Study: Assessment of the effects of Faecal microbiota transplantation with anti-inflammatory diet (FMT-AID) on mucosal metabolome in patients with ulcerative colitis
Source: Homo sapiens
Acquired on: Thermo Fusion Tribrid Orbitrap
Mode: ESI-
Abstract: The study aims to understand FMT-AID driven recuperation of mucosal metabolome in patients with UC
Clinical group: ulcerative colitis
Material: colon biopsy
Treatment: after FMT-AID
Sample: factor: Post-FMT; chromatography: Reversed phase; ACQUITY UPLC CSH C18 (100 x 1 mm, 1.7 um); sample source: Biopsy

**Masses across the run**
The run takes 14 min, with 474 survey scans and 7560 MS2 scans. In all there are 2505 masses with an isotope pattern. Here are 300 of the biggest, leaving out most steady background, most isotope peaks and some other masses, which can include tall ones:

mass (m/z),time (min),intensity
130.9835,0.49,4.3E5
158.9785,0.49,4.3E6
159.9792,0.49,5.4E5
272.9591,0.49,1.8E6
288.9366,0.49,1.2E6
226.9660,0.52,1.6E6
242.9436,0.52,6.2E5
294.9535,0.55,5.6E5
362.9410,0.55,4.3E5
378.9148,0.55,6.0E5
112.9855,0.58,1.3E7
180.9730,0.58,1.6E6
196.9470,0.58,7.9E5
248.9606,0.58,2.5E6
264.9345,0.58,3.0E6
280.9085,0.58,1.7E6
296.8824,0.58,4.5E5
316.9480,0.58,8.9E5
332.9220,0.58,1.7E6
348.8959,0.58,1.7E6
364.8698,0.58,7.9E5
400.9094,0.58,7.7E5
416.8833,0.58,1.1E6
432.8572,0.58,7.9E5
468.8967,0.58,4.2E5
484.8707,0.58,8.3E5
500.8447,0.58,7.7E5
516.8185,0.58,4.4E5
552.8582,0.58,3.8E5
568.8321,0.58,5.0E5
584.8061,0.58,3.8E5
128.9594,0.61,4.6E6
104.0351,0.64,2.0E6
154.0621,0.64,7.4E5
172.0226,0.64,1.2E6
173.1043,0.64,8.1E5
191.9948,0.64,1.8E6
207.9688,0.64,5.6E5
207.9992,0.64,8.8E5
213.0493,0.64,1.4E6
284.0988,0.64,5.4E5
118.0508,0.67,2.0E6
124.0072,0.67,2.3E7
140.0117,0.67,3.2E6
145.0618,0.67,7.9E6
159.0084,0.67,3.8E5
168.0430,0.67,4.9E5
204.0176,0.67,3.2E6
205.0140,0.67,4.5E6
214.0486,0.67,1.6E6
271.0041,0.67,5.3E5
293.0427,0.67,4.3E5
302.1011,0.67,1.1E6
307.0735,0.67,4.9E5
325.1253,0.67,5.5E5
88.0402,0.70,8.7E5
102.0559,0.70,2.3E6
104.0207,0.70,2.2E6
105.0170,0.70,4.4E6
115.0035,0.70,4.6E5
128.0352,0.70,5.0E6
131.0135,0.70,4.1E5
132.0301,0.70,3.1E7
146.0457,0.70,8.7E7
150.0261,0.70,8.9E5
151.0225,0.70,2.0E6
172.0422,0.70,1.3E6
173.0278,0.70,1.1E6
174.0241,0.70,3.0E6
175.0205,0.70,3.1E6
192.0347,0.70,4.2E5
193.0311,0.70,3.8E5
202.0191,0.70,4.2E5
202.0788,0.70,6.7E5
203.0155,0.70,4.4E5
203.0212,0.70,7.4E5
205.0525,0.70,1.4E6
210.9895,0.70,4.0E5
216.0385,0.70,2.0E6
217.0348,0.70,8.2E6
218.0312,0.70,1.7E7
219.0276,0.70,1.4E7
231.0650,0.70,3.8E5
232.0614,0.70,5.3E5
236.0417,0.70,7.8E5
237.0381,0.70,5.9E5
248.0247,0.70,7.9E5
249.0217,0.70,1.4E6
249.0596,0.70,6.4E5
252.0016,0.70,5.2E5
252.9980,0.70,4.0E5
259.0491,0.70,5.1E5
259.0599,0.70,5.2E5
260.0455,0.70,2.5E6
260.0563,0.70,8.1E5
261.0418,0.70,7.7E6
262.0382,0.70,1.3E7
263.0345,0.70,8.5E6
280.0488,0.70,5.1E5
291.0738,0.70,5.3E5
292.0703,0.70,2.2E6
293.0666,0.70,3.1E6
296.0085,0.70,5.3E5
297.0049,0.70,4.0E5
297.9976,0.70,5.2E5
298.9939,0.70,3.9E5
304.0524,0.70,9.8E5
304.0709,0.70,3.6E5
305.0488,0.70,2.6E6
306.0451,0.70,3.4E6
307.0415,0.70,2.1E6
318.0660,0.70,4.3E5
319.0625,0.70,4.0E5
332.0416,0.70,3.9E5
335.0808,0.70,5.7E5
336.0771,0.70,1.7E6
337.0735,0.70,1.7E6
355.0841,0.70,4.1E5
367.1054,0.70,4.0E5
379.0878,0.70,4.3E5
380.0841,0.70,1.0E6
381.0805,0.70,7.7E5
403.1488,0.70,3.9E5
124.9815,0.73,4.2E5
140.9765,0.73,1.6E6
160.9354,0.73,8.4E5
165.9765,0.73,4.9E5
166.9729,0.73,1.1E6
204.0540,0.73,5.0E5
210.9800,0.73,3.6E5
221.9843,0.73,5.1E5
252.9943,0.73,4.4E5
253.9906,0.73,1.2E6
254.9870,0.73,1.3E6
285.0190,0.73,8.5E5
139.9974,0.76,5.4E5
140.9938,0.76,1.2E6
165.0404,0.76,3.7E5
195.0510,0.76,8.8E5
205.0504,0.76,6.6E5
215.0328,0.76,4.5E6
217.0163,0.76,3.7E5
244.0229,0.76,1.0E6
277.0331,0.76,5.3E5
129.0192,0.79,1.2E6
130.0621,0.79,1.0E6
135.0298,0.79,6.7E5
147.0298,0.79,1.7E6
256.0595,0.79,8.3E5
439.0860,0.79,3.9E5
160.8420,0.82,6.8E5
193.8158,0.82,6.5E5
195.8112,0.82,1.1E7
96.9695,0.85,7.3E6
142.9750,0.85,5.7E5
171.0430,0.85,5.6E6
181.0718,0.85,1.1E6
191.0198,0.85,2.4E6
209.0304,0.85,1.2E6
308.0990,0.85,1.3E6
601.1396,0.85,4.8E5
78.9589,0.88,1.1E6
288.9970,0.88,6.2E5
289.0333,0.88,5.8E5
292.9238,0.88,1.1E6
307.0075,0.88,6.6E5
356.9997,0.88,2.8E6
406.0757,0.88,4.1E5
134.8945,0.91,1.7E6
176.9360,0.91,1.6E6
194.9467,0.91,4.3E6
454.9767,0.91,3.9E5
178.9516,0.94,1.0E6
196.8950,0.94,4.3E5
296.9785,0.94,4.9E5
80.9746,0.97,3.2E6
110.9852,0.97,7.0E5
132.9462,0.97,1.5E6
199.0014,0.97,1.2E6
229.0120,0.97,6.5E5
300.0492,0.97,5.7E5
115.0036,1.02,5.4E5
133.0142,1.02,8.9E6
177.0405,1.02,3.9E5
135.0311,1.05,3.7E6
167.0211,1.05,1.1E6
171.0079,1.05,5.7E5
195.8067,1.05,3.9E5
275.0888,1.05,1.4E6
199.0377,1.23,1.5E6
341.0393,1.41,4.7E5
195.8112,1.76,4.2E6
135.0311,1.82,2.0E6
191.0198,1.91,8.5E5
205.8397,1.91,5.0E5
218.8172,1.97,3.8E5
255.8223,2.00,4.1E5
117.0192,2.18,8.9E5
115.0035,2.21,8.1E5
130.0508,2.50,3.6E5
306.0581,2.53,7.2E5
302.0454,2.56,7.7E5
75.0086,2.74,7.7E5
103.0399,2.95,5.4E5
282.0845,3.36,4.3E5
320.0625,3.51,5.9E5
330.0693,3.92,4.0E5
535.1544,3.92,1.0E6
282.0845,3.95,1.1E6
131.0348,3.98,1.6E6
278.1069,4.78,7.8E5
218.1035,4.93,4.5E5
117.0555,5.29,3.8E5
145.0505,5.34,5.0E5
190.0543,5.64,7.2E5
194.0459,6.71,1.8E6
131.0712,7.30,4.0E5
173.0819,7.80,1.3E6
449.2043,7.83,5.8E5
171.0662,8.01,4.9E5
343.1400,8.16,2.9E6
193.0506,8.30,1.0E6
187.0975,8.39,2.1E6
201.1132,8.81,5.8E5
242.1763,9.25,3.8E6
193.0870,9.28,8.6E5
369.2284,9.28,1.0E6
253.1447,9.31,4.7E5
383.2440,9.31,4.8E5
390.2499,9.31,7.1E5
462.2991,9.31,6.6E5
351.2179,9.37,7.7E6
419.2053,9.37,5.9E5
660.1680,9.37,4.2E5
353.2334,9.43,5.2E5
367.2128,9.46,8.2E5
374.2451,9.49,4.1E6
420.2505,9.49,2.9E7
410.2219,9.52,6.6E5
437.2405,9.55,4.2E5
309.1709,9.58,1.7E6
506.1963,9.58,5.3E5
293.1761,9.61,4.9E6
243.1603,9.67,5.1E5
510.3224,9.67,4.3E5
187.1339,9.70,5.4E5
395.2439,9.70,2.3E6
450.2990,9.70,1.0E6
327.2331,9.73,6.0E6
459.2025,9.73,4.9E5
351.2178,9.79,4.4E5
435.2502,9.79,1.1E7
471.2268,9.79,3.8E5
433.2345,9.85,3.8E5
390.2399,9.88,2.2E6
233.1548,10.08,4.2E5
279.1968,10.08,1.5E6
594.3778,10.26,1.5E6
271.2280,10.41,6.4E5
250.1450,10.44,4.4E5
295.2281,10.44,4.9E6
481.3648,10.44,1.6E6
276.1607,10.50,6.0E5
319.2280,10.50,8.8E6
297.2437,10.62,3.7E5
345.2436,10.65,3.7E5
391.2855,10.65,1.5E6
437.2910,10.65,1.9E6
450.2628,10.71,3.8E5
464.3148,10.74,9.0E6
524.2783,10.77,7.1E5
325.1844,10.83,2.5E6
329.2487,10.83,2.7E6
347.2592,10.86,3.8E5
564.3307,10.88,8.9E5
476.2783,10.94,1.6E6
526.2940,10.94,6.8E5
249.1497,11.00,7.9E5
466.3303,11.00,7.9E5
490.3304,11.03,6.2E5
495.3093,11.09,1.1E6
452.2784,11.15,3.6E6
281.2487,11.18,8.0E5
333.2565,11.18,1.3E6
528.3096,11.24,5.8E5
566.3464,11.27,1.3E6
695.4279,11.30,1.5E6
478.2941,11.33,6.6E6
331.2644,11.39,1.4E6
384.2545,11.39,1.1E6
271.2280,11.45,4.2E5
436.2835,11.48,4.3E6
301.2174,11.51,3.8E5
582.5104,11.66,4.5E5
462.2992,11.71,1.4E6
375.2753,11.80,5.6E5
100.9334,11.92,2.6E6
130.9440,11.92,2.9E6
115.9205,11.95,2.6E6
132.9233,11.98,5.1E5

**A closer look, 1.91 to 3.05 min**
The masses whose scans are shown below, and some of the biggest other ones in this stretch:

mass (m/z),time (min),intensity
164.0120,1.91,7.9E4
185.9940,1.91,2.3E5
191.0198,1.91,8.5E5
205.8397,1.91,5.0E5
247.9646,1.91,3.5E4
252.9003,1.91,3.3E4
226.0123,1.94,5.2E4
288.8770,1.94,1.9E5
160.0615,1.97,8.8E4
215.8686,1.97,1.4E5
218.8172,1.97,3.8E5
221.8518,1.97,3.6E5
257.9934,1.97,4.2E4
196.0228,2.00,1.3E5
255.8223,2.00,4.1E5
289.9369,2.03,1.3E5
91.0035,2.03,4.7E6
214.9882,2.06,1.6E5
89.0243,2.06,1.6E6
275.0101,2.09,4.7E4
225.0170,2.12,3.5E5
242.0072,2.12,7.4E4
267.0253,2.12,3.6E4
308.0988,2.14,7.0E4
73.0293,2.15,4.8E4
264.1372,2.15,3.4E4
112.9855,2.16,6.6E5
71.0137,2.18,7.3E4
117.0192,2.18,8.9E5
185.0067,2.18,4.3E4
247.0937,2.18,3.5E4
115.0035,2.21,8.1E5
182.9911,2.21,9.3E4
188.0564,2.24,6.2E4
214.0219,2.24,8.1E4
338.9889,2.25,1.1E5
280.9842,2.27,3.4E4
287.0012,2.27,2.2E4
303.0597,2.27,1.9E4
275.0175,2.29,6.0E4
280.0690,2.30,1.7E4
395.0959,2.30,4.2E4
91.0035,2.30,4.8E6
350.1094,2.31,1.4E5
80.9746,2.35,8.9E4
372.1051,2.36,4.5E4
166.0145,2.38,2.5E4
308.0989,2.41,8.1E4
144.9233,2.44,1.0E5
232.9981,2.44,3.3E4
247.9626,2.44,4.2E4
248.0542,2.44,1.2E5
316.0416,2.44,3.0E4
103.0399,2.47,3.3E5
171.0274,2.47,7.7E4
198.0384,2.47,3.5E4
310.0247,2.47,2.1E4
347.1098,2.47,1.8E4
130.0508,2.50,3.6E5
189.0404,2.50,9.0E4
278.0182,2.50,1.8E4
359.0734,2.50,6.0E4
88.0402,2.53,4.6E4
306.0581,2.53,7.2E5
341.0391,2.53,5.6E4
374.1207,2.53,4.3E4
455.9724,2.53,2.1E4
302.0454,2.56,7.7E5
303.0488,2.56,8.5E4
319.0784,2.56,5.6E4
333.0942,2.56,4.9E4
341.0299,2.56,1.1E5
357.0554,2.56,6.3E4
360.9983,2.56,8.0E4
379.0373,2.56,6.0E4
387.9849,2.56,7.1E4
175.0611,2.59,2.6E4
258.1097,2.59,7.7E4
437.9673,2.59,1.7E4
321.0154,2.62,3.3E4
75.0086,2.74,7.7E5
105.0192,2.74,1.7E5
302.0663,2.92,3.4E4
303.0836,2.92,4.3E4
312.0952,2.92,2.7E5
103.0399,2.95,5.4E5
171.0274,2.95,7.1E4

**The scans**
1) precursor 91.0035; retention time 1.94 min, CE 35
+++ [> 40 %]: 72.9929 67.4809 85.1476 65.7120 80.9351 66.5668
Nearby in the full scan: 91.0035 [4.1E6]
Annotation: Best ion formula, uncertain: C2H3O4-. A better scan would help confirm this. Some main peaks are unassigned, so the spectrum may be mixed.

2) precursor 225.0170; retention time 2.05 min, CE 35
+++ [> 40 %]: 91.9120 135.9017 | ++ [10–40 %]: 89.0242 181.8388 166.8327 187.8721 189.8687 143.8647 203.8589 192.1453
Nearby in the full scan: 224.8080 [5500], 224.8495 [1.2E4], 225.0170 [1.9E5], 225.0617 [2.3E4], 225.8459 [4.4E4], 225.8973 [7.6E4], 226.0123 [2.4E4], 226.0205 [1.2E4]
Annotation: Likely inorganic or metal-containing ion. Confidence 0.80.

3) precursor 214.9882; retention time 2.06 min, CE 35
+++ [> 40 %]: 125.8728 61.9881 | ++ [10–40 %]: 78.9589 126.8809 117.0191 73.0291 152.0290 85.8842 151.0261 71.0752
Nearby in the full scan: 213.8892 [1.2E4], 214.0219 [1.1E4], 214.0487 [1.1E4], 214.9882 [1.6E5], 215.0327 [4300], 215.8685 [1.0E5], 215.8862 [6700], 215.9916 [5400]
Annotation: Likely inorganic or metal-containing ion. Confidence 0.80.

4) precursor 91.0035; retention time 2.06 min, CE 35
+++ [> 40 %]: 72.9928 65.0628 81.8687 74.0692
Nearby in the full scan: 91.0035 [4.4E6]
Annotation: Best ion formula, uncertain: C2H3O4-. A better scan would help confirm this. Some main peaks are unassigned, so the spectrum may be mixed.

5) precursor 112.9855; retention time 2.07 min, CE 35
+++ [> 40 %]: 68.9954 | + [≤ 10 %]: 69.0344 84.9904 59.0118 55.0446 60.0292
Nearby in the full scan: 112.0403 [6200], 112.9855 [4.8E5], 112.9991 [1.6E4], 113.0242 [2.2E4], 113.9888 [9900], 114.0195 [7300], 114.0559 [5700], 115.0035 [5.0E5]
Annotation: [M-H]- of C2HF3O2, probably Trifluoroacetic acid, O=C(O)C(F)(F)F. A better scan would help confirm this. Confidence 0.77.
Peak formulas, by exact mass:
  68.9954 CF3- (CO2 lost)
  84.9904 CF3O- (CO lost)
Structure candidates for C2HF3O2 [M-H]-, most likely first:
  Trifluoroacetic acid, O=C(O)C(F)(F)F (77%)
  other (23%)

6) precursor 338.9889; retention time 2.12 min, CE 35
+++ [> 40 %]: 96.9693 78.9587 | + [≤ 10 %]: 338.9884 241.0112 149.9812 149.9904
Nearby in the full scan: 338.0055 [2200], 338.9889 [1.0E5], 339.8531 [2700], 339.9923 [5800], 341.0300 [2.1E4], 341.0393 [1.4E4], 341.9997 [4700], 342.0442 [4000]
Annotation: Likely formula C6H14O12P2 ([M-H]-, ion C6H13O12P2-). Confidence 0.97. Likely class: Organooxygen compounds.
Peak formulas, by exact mass:
  78.9587 O3P-
  96.9693 H2O4P-
  241.0112 C6H10O8P- (H3PO4 lost)
  338.9884 C6H13O12P2- (precursor)

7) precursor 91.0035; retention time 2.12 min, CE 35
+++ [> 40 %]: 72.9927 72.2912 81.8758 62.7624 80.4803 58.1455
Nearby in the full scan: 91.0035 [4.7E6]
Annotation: Best ion formula, uncertain: C2H3O4-. A better scan would help confirm this. Some main peaks are unassigned, so the spectrum may be mixed.

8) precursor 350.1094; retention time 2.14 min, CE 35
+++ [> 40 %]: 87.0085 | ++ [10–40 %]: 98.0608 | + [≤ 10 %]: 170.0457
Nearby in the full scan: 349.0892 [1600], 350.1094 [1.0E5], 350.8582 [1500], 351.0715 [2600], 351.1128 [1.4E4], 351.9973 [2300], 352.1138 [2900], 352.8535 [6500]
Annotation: Likely formula C13H21NO10 ([M-H]-, ion C13H20NO10-). Confidence 0.95. Likely class: Organooxygen compounds.
Peak formulas, by exact mass:
  87.0085 C3H3O3-
  98.0608 C5H8NO-
  170.0457 C7H8NO4- (C6H12O6 lost)
Structure candidates for C13H21NO10 [M-H]-, most likely first:
  N-Acetyl-9-O-acetylneuraminic acid, CC(=O)NC1C(O)CC(O)(C(=O)O)OC1C(O)C(O)COC(C)=O (47%)
  7-O-Acetyl-N-acetylneuraminic acid, CC(=O)NC1C(O)CC(O)(C(=O)O)OC1C(OC(C)=O)C(O)CO (10%)
  CC(=O)NC(C(O)CC(=O)C(=O)O)C(O)C(O)C(O)COC(C)=O (5%)
  CC(=O)NC1C(O)CC(O)(C(=O)O)OC1C(O)C(CO)OC(C)=O (4%)
  CC(=O)NC1C(OC(C)=O)CC(O)(C(=O)O)OC1C(O)C(O)CO (3%)
  other (31%)

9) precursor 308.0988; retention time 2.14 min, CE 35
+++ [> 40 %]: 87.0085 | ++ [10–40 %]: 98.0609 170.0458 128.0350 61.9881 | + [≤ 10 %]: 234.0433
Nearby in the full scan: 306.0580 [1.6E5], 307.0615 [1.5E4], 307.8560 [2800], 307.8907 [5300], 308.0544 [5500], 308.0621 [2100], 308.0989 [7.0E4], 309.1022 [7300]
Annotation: The ion is C11H18NO9-. Confidence 1.00. Likely class: Organooxygen compounds.
Peak formulas, by exact mass:
  87.0085 C3H3O3-
  98.0609 C5H8NO-
  128.0350 C5H6NO3- (C6H12O6 lost)
  170.0458 C7H8NO4- (C4H10O5 lost)

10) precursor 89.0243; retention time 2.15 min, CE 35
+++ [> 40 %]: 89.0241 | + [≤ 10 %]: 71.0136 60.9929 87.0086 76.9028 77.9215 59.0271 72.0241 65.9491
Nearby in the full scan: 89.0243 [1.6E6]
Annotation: [M-H]- of C3H6O3, probably Lactic acid, CC(O)C(=O)O.

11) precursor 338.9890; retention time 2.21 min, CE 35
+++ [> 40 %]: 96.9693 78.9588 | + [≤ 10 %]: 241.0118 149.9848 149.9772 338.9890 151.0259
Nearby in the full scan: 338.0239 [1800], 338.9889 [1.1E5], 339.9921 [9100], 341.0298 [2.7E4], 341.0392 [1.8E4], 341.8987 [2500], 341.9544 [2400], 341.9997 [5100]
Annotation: Fosfructose, C6H14O12P2, [M-H]-, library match (level 2). SMILES O=P(O)(O)OCC1OC(O)(COP(=O)(O)O)C(O)C1O The spectrum does not separate it from Fructose 1,6-biphosphate (O=C(C(O)COP(=O)(O)O)C(O)C(O)COP(=O)(O)O).
Peak formulas, by exact mass:
  78.9588 O3P-
  96.9693 H2O4P-
  241.0118 C6H10O8P- (H3PO4 lost)
  338.9890 C6H13O12P2- (precursor)

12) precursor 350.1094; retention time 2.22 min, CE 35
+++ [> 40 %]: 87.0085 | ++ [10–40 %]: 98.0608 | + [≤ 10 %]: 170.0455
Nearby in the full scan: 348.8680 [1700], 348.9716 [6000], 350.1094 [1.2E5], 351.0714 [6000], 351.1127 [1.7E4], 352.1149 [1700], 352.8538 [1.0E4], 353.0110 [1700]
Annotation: Likely formula C13H21NO10 ([M-H]-, ion C13H20NO10-). Confidence 0.95.
Peak formulas, by exact mass:
  87.0085 C3H3O3-
  98.0608 C5H8NO-
  170.0455 C7H8NO4- (C6H12O6 lost)
Structure candidates for C13H21NO10 [M-H]-, most likely first:
  N-Acetyl-9-O-acetylneuraminic acid, CC(=O)NC1C(O)CC(O)(C(=O)O)OC1C(O)C(O)COC(C)=O (47%)
  7-O-Acetyl-N-acetylneuraminic acid, CC(=O)NC1C(O)CC(O)(C(=O)O)OC1C(OC(C)=O)C(O)CO (10%)
  CC(=O)NC(C(O)CC(=O)C(=O)O)C(O)C(O)C(O)COC(C)=O (5%)
  CC(=O)NC1C(O)CC(O)(C(=O)O)OC1C(O)C(CO)OC(C)=O (4%)
  CC(=O)NC1C(OC(C)=O)CC(O)(C(=O)O)OC1C(O)C(O)CO (3%)
  other (31%)

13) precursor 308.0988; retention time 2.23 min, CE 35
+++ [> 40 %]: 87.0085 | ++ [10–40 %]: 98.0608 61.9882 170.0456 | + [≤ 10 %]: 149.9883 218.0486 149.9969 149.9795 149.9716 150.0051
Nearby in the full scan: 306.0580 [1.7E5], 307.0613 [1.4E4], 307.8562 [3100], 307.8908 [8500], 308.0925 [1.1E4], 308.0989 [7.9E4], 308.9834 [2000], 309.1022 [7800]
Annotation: The ion is C11H18NO9-. Confidence 1.00. Likely class: Organooxygen compounds.
Peak formulas, by exact mass:
  87.0085 C3H3O3-
  98.0608 C5H8NO-
  150.0051 C3H4NO6- (C8H14O3 lost)
  170.0456 C7H8NO4- (C4H10O5 lost)

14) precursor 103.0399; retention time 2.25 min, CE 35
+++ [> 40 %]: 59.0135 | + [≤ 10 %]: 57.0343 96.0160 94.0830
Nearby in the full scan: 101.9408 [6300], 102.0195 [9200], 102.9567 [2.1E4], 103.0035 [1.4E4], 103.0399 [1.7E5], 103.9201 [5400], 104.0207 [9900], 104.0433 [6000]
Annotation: The ion is C4H7O3-. Confidence 1.00.
Peak formulas, by exact mass:
  57.0343 C3H5O- (CH2O2 lost)
  59.0135 C2H3O2- (C2H4O lost)

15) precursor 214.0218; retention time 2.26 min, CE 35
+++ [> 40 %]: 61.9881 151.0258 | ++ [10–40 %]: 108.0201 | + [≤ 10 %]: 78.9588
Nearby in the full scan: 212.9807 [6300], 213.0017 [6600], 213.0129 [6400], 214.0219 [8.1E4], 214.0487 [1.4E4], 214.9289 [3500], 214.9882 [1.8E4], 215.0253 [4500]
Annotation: Best ion formula, uncertain: C5H4N5O5-. Confidence 0.78.
Peak formulas, by exact mass:
  108.0201 C4H2N3O- (CH2N2O4 lost)

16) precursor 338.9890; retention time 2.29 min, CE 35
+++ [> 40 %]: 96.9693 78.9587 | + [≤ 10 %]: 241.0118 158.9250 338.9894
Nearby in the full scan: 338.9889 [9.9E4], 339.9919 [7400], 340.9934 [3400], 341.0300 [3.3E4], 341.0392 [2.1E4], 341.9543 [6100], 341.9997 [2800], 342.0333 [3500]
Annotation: Likely formula C6H14O12P2 ([M-H]-, ion C6H13O12P2-). Confidence 0.99. Likely class: Organooxygen compounds.
Peak formulas, by exact mass:
  78.9587 O3P-
  96.9693 H2O4P-
  241.0118 C6H10O8P- (H3PO4 lost)
  338.9894 C6H13O12P2- (precursor)

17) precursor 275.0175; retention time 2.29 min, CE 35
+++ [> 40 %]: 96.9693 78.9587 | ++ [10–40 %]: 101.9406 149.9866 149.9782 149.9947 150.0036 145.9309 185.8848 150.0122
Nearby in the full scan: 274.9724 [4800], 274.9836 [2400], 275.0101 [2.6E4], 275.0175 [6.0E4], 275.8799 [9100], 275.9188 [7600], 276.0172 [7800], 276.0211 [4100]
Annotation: The ion is C6H12O10P-. A better scan would help confirm this. Confidence 0.98.
Peak formulas, by exact mass:
  78.9587 O3P- (C6H12O7 lost)
  96.9693 H2O4P- (C6H10O6 lost)

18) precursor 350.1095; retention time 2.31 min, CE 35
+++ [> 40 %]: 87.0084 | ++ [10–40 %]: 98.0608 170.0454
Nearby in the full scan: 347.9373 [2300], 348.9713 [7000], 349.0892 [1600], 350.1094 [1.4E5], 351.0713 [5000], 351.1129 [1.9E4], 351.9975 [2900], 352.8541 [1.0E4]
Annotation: Likely formula C13H21NO10 ([M-H]-, ion C13H20NO10-). Confidence 0.96. Likely class: Organooxygen compounds.
Peak formulas, by exact mass:
  87.0084 C3H3O3-
  98.0608 C5H8NO-
  170.0454 C7H8NO4- (C6H12O6 lost)
Structure candidates for C13H21NO10 [M-H]-, most likely first:
  N-Acetyl-9-O-acetylneuraminic acid, CC(=O)NC1C(O)CC(O)(C(=O)O)OC1C(O)C(O)COC(C)=O (47%)
  7-O-Acetyl-N-acetylneuraminic acid, CC(=O)NC1C(O)CC(O)(C(=O)O)OC1C(OC(C)=O)C(O)CO (10%)
  CC(=O)NC(C(O)CC(=O)C(=O)O)C(O)C(O)C(O)COC(C)=O (5%)
  CC(=O)NC1C(O)CC(O)(C(=O)O)OC1C(O)C(CO)OC(C)=O (4%)
  CC(=O)NC1C(OC(C)=O)CC(O)(C(=O)O)OC1C(O)C(O)CO (3%)
  other (31%)

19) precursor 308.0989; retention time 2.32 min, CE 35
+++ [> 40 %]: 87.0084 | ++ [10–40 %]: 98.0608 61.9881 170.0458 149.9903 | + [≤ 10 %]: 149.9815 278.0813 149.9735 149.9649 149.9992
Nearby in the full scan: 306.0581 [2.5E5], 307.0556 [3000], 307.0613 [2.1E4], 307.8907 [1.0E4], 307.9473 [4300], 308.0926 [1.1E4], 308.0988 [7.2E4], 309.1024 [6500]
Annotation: The ion is C11H18NO9-. Confidence 1.00. Likely class: Organooxygen compounds.
Peak formulas, by exact mass:
  87.0084 C3H3O3-
  98.0608 C5H8NO-
  170.0458 C7H8NO4- (C4H10O5 lost)

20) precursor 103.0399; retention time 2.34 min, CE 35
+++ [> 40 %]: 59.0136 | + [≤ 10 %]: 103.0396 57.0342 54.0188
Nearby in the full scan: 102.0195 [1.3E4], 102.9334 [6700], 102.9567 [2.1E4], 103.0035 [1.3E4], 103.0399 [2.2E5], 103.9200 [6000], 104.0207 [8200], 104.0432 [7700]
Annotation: The ion is C4H7O3-. Confidence 0.99.
Peak formulas, by exact mass:
  57.0342 C3H5O- (CH2O2 lost)
  59.0136 C2H3O2- (C2H4O lost)
  103.0396 C4H7O3- (precursor)

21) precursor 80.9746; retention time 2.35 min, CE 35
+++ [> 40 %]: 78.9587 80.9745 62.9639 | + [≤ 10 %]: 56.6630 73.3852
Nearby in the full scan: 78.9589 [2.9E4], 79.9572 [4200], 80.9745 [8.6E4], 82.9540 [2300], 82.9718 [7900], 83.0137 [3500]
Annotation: The ion is H2O3P-. Possibly formed in the source.

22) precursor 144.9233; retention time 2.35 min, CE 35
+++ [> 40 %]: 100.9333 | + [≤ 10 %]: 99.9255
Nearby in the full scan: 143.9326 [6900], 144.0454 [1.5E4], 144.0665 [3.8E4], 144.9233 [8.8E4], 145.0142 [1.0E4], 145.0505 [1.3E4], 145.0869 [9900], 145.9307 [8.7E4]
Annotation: Likely inorganic or metal-containing ion. Confidence 0.80.

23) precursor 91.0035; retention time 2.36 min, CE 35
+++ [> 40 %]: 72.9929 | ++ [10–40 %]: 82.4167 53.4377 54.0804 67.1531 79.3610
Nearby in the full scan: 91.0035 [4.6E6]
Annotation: Best ion formula, uncertain: C2H3O4-. A better scan would help confirm this. Some main peaks are unassigned, so the spectrum may be mixed.

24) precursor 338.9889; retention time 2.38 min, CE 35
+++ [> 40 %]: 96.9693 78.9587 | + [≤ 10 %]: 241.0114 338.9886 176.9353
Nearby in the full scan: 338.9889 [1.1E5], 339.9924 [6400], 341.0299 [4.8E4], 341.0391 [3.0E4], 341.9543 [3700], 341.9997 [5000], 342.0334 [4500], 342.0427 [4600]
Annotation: Likely formula C6H14O12P2 ([M-H]-, ion C6H13O12P2-). Confidence 0.98. Likely class: Organooxygen compounds.
Peak formulas, by exact mass:
  78.9587 O3P-
  96.9693 H2O4P-
  241.0114 C6H10O8P- (H3PO4 lost)
  338.9886 C6H13O12P2- (precursor)

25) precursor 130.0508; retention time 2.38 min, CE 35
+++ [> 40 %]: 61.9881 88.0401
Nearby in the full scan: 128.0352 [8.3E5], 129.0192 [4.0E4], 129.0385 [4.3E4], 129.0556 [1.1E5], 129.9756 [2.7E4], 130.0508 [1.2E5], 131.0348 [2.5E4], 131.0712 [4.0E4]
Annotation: The ion is C5H8NO3-. Confidence 0.99.
Peak formulas, by exact mass:
  88.0401 C3H6NO2- (C2H2O lost)

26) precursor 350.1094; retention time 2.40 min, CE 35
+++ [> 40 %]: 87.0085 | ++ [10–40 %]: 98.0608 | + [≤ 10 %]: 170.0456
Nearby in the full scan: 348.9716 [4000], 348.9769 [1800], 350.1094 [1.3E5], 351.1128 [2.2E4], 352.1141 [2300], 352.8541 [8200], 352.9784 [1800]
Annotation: Likely formula C13H21NO10 ([M-H]-, ion C13H20NO10-). Confidence 0.96. Likely class: Organooxygen compounds.
Peak formulas, by exact mass:
  87.0085 C3H3O3-
  98.0608 C5H8NO-
  170.0456 C7H8NO4- (C6H12O6 lost)
Structure candidates for C13H21NO10 [M-H]-, most likely first:
  N-Acetyl-9-O-acetylneuraminic acid, CC(=O)NC1C(O)CC(O)(C(=O)O)OC1C(O)C(O)COC(C)=O (47%)
  7-O-Acetyl-N-acetylneuraminic acid, CC(=O)NC1C(O)CC(O)(C(=O)O)OC1C(OC(C)=O)C(O)CO (10%)
  CC(=O)NC(C(O)CC(=O)C(=O)O)C(O)C(O)C(O)COC(C)=O (5%)
  CC(=O)NC1C(O)CC(O)(C(=O)O)OC1C(O)C(CO)OC(C)=O (4%)
  CC(=O)NC1C(OC(C)=O)CC(O)(C(=O)O)OC1C(O)C(O)CO (3%)
  other (31%)

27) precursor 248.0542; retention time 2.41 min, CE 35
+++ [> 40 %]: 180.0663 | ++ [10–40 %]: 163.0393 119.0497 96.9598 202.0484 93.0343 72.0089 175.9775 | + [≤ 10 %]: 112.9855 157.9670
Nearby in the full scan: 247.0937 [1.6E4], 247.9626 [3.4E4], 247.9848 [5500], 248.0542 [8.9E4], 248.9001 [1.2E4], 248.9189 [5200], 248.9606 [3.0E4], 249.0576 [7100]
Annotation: The ion is C10H11NNaO5-. This ion alone may not settle the call. Confidence 0.98.
Peak formulas, by exact mass:
  72.0089 C2H2NO2- (C8H9NaO3 lost)
  93.0343 C6H5O- (C4H6NNaO4 lost)
  112.9855 C2H2NaO4- (C8H9NO lost)
  119.0497 C8H7O- (C2H4NNaO4 lost)
  163.0393 C9H7O3- (CH4NNaO2 lost)
  180.0663 C9H10NO3- (CHNaO2 lost)
  202.0484 C9H9NNaO3- (CH2O2 lost)

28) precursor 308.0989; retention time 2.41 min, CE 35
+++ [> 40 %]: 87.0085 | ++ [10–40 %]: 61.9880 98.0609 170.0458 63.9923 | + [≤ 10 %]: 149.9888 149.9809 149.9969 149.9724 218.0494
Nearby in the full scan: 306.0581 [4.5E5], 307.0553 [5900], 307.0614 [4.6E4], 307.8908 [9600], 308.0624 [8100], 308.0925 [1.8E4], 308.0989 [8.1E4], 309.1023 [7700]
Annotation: The ion is C11H18NO9-. Confidence 1.00. Likely class: Organooxygen compounds.
Peak formulas, by exact mass:
  87.0085 C3H3O3-
  98.0609 C5H8NO-
  170.0458 C7H8NO4- (C4H10O5 lost)

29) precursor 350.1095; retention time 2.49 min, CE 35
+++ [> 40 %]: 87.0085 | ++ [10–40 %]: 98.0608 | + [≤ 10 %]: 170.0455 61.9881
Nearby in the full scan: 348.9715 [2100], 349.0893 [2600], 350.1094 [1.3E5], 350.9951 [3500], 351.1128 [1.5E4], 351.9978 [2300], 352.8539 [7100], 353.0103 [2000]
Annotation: Likely formula C13H21NO10 ([M-H]-, ion C13H20NO10-). Confidence 0.94. Likely class: Organooxygen compounds.
Peak formulas, by exact mass:
  87.0085 C3H3O3-
  98.0608 C5H8NO-
  170.0455 C7H8NO4- (C6H12O6 lost)
Structure candidates for C13H21NO10 [M-H]-, most likely first:
  N-Acetyl-9-O-acetylneuraminic acid, CC(=O)NC1C(O)CC(O)(C(=O)O)OC1C(O)C(O)COC(C)=O (47%)
  7-O-Acetyl-N-acetylneuraminic acid, CC(=O)NC1C(O)CC(O)(C(=O)O)OC1C(OC(C)=O)C(O)CO (10%)
  CC(=O)NC(C(O)CC(=O)C(=O)O)C(O)C(O)C(O)COC(C)=O (5%)
  CC(=O)NC1C(O)CC(O)(C(=O)O)OC1C(O)C(CO)OC(C)=O (4%)
  CC(=O)NC1C(OC(C)=O)CC(O)(C(=O)O)OC1C(O)C(O)CO (3%)
  other (31%)

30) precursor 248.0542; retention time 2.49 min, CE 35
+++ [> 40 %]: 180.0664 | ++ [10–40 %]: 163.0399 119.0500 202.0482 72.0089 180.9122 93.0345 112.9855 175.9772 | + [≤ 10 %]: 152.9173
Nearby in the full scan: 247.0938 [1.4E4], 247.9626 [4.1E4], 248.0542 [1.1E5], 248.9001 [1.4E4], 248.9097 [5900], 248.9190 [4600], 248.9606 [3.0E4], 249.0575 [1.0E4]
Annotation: The ion is C10H11NNaO5-. This ion alone may not settle the call. Confidence 0.98.
Peak formulas, by exact mass:
  72.0089 C2H2NO2- (C8H9NaO3 lost)
  93.0345 C6H5O- (C4H6NNaO4 lost)
  112.9855 C2H2NaO4- (C8H9NO lost)
  119.0500 C8H7O- (C2H4NNaO4 lost)
  163.0399 C9H7O3- (CH4NNaO2 lost)
  180.0664 C9H10NO3- (CHNaO2 lost)
  202.0482 C9H9NNaO3- (CH2O2 lost)

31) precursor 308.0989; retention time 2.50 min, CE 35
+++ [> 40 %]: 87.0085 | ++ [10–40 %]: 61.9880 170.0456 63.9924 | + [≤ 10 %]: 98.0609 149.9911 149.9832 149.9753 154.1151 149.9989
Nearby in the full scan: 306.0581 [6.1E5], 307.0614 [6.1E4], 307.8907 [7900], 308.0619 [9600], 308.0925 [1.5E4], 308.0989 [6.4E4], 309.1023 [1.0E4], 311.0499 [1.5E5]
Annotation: The ion is C11H18NO9-. Confidence 1.00. Likely class: Organooxygen compounds.
Peak formulas, by exact mass:
  87.0085 C3H3O3-
  98.0609 C5H8NO-
  170.0456 C7H8NO4- (C4H10O5 lost)

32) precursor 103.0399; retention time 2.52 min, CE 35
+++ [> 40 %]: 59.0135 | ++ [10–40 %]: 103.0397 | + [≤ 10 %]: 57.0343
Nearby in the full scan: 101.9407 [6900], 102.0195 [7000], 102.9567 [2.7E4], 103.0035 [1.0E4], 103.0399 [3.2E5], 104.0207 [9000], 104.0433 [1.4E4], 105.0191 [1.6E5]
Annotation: The ion is C4H7O3-. Confidence 0.99.
Peak formulas, by exact mass:
  57.0343 C3H5O- (CH2O2 lost)
  59.0135 C2H3O2- (C2H4O lost)
  103.0397 C4H7O3- (precursor)

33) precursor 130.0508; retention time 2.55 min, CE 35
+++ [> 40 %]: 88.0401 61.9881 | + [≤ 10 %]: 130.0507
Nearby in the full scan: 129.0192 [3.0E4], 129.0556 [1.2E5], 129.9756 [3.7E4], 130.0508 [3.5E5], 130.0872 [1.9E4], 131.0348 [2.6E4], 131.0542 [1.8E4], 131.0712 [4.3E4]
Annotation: Best ion formula, uncertain: C5H8NO3-. Confidence 0.79.
Peak formulas, by exact mass:
  88.0401 C3H6NO2- (C2H2O lost)
  130.0507 C5H8NO3- (precursor)

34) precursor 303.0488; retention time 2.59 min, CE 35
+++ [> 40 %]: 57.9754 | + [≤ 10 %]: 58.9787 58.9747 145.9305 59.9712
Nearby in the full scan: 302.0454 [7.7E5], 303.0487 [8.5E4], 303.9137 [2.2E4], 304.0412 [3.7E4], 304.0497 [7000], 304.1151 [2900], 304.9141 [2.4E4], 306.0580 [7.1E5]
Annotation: Likely inorganic or metal-containing ion. Confidence 0.80.

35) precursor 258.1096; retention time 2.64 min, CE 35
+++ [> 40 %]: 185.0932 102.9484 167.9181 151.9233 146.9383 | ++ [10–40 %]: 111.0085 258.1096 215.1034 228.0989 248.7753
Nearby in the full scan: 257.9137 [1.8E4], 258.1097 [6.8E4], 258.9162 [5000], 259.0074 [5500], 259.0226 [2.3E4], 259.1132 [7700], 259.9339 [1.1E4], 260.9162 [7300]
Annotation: Neutral losses: CH2O to 228.0989, HNCO to 215.1034.

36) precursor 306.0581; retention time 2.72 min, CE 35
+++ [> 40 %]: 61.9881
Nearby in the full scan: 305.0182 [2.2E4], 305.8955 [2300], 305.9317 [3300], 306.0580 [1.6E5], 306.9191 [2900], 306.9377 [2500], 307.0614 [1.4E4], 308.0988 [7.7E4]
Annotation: Level 4: C9H12N3O9-.

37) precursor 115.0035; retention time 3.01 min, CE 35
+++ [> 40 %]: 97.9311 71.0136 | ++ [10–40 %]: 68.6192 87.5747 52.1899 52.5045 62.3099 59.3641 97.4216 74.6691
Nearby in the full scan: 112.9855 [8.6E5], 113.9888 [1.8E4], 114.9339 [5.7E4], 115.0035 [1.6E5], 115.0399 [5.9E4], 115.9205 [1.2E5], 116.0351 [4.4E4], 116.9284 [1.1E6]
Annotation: [M-H]- of C4H4O4, probably Fumaric acid, O=C(O)C=CC(=O)O. Some main peaks are unassigned, so the spectrum may be mixed.

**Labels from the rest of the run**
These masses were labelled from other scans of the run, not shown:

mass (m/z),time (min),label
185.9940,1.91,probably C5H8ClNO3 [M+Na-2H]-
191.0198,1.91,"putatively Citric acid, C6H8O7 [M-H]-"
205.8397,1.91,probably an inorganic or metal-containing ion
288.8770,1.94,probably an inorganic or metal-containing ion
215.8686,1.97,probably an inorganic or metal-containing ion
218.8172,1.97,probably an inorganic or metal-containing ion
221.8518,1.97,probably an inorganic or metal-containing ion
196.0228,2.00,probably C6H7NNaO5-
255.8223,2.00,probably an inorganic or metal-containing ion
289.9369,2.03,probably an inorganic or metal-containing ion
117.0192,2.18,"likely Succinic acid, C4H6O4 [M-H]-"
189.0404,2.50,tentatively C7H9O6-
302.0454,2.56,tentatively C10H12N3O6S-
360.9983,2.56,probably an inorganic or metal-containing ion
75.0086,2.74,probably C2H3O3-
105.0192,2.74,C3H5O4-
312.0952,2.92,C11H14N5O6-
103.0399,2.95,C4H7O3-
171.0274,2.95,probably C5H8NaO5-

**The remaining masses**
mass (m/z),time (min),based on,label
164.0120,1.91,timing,probably [M-H]- of the molecule that gives 185.9940 (C5H8ClNO3)
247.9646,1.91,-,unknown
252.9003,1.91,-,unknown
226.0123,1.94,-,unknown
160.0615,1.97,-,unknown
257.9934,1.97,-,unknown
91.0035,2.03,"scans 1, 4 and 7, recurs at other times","tentatively C2H3O4- (the spectrum may be mixed) (perhaps background, or a peak's tail)"
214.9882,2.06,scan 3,probably an inorganic or metal-containing ion
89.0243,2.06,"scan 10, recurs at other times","likely Lactic acid, C3H6O3 [M-H]- (perhaps background, or a peak's tail)"
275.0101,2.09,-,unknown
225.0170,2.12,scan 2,probably an inorganic or metal-containing ion
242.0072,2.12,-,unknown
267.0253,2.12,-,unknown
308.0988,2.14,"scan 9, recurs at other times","C11H18NO9- (perhaps background, or a peak's tail)"
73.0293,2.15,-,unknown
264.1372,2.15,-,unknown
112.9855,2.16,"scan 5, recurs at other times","likely Trifluoroacetic acid, C2HF3O2 [M-H]-, usually a lab contaminant (perhaps background, or a peak's tail)"
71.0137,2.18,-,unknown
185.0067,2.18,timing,probably [M-H+HCOONa]- of the molecule that gives 117.0192 (likely Succinic acid)
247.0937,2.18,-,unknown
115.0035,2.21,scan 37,"likely Fumaric acid, C4H4O4 [M-H]- (the spectrum may be mixed)"
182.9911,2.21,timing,probably [M-H+HCOONa]- of the molecule that gives 115.0035 (likely Fumaric acid)
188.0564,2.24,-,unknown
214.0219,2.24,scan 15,tentatively C5H4N5O5-
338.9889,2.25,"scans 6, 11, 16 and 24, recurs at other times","putatively Fosfructose or an isomer, C6H14O12P2 [M-H]- (perhaps background, or a peak's tail)"
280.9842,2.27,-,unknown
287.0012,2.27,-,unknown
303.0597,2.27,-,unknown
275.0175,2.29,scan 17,probably C6H12O10P-
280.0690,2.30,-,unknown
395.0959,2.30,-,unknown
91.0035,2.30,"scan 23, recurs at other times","tentatively C2H3O4- (the spectrum may be mixed) (perhaps background, or a peak's tail)"
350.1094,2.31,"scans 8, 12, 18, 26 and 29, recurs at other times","probably C13H21NO10 [M-H]- (perhaps background, or a peak's tail)"
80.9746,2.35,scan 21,probably H2O3P-
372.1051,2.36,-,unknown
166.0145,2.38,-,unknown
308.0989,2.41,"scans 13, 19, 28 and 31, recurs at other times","C11H18NO9- (perhaps background, or a peak's tail)"
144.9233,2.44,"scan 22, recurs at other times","probably an inorganic or metal-containing ion (perhaps background, or a peak's tail)"
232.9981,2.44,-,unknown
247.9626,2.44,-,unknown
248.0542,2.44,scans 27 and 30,probably C10H11NNaO5-
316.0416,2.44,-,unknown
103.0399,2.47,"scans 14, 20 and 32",C4H7O3-
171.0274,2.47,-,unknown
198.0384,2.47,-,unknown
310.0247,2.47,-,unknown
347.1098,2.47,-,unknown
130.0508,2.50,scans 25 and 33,C5H8NO3-
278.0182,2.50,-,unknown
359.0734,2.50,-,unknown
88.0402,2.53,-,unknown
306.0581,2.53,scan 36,C9H12N3O9-
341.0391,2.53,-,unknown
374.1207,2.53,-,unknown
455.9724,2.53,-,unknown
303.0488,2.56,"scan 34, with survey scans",probably an isotope peak of 302.0454
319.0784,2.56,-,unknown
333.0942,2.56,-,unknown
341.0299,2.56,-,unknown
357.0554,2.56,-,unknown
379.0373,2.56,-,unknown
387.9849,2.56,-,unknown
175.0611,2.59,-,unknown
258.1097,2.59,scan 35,unknown
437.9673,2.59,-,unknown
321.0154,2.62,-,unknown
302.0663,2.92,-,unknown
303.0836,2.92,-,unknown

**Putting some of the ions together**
- At 1.91 min, 2 masses probably come from one molecule, C5H8ClNO3: 185.9940 [M+Na-2H]- and 164.0120 [M-H]-.
- At 2.18 min, 2 masses probably come from one molecule, likely Succinic acid (C4H6O4): 117.0192 [M-H]- and 185.0067 [M-H+HCOONa]-.
- At 2.21 min, 2 masses probably come from one molecule, likely Fumaric acid (C4H4O4): 115.0035 [M-H]- and 182.9911 [M-H+HCOONa]-.